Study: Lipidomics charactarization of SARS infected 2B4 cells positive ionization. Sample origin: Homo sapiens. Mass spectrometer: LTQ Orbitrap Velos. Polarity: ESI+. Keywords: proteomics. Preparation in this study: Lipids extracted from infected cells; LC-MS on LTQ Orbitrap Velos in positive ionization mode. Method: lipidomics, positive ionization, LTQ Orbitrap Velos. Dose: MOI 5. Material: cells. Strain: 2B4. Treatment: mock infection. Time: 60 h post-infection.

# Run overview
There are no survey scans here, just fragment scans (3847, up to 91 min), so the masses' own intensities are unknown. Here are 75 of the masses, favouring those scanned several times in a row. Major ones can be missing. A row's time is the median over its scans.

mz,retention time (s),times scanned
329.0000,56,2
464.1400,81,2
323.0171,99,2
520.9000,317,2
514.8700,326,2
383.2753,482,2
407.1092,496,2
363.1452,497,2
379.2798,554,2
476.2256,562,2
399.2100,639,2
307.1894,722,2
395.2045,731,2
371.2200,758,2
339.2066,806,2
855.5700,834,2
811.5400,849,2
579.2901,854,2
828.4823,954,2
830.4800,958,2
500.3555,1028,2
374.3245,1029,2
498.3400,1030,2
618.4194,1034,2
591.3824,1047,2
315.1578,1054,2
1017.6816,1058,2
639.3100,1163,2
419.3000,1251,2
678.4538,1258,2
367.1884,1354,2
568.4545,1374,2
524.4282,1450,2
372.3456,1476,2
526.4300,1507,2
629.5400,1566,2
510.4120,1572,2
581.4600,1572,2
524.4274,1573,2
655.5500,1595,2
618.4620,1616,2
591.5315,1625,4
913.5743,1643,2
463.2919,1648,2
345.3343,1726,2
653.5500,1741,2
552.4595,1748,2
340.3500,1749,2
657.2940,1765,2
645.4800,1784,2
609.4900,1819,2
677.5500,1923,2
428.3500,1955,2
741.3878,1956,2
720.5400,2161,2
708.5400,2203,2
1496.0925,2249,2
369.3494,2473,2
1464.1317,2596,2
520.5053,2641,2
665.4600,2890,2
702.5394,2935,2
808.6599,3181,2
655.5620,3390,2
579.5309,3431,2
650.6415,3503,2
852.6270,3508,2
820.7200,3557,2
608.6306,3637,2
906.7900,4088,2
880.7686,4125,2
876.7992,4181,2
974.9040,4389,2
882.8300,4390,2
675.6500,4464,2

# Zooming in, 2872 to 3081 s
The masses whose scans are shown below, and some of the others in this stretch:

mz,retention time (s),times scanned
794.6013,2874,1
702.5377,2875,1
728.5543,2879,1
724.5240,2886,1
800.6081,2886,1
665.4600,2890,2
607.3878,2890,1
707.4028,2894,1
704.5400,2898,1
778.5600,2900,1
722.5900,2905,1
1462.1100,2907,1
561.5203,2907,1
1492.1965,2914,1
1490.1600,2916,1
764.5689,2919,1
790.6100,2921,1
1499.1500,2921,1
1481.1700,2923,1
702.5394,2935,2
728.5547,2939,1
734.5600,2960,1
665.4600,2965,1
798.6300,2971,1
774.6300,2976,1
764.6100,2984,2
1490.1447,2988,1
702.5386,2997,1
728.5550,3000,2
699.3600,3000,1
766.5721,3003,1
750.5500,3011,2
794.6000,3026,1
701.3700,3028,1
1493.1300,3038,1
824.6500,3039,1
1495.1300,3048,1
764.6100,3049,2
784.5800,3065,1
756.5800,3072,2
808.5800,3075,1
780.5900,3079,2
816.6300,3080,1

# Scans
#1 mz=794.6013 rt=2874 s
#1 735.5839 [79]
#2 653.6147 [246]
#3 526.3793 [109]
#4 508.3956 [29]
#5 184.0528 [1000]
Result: Ion formula probably C46H85NO7P+. A better scan would help confirm this.

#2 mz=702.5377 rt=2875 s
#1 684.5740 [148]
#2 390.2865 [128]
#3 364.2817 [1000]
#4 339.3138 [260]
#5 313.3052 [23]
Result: Ion formula probably C39H77NO7P+. A better scan would help confirm this.
Annotated peaks: 364.2817: C22H38NO3+

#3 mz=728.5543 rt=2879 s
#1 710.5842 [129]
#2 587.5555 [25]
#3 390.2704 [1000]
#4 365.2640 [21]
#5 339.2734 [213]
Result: The ion is C41H79NO7P+. A better scan would help confirm this.

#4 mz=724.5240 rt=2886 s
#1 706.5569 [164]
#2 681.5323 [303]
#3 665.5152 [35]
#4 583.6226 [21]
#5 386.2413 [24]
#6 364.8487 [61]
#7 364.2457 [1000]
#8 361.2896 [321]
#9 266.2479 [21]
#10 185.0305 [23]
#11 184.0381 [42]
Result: Ion formula probably C41H75NO7P+. Likely class: Glycerophospholipids. A better scan would help confirm this.
Annotated peaks: 364.2457: C21H34NO4+ | 184.0381: C11H6NO2+

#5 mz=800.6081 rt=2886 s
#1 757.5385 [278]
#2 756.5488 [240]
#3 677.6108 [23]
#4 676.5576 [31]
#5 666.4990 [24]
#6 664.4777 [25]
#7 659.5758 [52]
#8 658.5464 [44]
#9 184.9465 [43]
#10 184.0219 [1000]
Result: Ion formula probably C45H87NO8P+. A better scan would help confirm this.

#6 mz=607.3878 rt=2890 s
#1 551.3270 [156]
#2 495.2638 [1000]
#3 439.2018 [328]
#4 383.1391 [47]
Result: Ion C38H56O4P+, likely [M+H]+ of C38H55O4P; structure open.
Annotated peaks: 551.3270: C34H48O4P+ loss of C4H8 | 495.2638: C30H40O4P+ loss of C8H16 | 439.2018: C26H32O4P+ loss of C12H24 | 383.1391: C22H24O4P+
Candidates for C38H55O4P [M+H]+, with the chance of each: CC(C)(C)c1ccc(OP(=O)(Oc2ccc(C(C)(C)C)cc2C(C)(C)C)Oc2ccc(C(C)(C)C)cc2C(C)(C)C)cc1 (in silico): 16% | (2-tert-butylphenyl) bis(2,4-ditert-butylphenyl) phosphate, CC(C)(C)c1ccc(OP(=O)(Oc2ccccc2C(C)(C)C)Oc2ccc(C(C)(C)C)cc2C(C)(C)C)c(C(C)(C)C)c1: 4% | not listed: 80%

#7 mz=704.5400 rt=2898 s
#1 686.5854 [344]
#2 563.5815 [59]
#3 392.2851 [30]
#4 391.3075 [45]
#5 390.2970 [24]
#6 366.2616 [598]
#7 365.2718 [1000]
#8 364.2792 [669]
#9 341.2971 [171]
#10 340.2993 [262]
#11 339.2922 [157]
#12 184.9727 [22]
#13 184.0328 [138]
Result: Ion formula probably C42H74NO7+. A better scan would help confirm this.
Annotated peaks: 366.2616: C21H36NO4+ | 340.2993: C24H38N+ | 339.2922: C24H37N+•

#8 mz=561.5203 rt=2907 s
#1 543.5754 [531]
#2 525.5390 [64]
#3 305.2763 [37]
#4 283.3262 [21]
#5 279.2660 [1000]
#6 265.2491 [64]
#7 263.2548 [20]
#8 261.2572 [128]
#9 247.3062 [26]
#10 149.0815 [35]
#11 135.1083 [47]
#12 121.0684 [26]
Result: Ion C37H69O3+, likely [M+H]+ of C37H68O3; structure open. A better scan would help confirm this.
Annotated peaks: 279.2660: C19H35O+ | 261.2572: C19H33+

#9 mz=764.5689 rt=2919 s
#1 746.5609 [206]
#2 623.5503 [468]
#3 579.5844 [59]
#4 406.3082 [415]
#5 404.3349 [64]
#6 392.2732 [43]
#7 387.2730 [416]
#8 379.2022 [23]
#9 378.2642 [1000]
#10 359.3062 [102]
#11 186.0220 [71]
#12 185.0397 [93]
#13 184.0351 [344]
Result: Precursor loses H2O to 746.5609, C2H8NO4P to 623.5503.

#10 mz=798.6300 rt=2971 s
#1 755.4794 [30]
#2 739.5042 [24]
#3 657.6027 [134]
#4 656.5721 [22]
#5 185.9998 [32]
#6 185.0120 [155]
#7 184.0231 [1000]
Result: Ion formula probably C46H89NO7P+. A better scan would help confirm this.

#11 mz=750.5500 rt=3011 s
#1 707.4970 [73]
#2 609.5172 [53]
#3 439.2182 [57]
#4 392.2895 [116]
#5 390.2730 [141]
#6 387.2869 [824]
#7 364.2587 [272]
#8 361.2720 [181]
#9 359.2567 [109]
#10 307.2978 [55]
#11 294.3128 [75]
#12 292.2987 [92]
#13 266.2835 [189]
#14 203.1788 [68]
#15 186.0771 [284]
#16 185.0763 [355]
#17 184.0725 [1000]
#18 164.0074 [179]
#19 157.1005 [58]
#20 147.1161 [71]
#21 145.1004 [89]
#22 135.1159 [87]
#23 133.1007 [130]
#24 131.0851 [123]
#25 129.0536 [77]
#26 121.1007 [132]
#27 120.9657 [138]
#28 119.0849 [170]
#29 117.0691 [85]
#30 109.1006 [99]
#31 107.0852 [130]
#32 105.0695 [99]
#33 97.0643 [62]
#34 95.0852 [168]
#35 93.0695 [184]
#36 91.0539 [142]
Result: Small ions: 157.1005 C12H13+, 147.1161 C11H15+, 145.1004 C11H13+, 135.1159 C10H15+, 133.1007 C10H13+, 131.0851 C10H11+, 121.1007 C9H13+, 119.0849 C9H11+, 117.0691 C9H9+, 109.1006 C8H13+, 107.0852 C8H11+, 105.0695 C8H9+, 97.0643 C6H9O+, 95.0852 C7H11+, 93.0695 C7H9+, 91.0539 C7H7+.

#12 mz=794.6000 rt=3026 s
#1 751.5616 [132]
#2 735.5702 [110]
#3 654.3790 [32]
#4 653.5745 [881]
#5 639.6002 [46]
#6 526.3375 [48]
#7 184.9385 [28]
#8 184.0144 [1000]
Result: Ion formula probably C46H85NO7P+. A better scan would help confirm this.
Annotated peaks: 751.5616: C44H80O7P+ loss of C2H5N | 184.0144: C7H7NO3P+

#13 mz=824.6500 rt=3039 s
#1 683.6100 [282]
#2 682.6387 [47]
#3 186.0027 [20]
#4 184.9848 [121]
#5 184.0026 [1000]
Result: Ion formula probably C48H91NO7P+.

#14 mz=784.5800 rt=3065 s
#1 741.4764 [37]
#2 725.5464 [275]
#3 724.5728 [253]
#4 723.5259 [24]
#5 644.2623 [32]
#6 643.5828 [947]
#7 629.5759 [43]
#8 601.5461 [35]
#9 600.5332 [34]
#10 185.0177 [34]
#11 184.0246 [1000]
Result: Ion formula probably C44H83NO8P+. A better scan would help confirm this.

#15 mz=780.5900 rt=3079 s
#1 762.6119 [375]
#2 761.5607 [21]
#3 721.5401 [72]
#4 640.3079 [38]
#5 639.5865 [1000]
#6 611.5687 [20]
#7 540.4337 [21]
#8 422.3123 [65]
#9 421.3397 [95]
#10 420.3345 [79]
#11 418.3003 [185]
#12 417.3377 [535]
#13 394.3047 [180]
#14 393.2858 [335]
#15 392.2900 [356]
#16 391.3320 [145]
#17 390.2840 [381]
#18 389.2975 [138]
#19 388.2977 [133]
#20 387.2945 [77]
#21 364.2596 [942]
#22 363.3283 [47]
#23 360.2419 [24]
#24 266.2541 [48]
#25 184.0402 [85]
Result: Ion formula probably C45H83NO7P+. A better scan would help confirm this.
Annotated peaks: 417.3377: C30H43N+• | 394.3047: C20H45NO4P+ | 393.2858: C23H39NO4+• | 392.2900: C20H43NO4P+ | 391.3320: C22H48O3P+ | 364.2596: C18H39NO4P+

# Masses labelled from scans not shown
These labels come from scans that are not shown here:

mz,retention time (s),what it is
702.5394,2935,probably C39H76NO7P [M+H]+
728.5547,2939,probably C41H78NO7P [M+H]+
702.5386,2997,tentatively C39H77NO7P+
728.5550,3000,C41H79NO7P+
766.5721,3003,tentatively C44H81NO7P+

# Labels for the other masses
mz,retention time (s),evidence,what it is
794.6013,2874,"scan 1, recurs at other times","tentatively C46H85NO7P+ (perhaps background, or a peak's tail)"
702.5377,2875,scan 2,tentatively C39H77NO7P+
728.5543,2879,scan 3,probably C41H79NO7P+
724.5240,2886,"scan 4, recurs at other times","tentatively C41H75NO7P+ (perhaps background, or a peak's tail)"
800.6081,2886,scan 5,tentatively C45H87NO8P+
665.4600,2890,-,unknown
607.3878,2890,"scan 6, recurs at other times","probably C38H55O4P [M+H]+ (perhaps background, or a peak's tail)"
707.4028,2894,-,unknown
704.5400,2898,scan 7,tentatively C42H74NO7+
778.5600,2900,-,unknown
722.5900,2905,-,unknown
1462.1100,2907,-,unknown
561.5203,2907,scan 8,probably C37H68O3 [M+H]+
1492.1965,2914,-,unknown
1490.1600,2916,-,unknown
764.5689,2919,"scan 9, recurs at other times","unknown (perhaps background, or a peak's tail)"
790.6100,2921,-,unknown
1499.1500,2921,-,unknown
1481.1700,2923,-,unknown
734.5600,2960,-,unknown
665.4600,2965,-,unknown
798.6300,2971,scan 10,tentatively C46H89NO7P+
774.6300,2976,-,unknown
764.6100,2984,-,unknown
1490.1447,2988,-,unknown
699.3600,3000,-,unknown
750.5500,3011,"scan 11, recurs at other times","unknown (perhaps background, or a peak's tail)"
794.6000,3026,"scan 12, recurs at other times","tentatively C46H85NO7P+ (perhaps background, or a peak's tail)"
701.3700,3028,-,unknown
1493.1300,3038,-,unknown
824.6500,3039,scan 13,tentatively C48H91NO7P+
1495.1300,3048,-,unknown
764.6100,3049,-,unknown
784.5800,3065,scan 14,tentatively C44H83NO8P+
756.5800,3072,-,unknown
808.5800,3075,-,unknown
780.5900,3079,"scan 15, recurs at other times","tentatively C45H83NO7P+ (perhaps background, or a peak's tail)"
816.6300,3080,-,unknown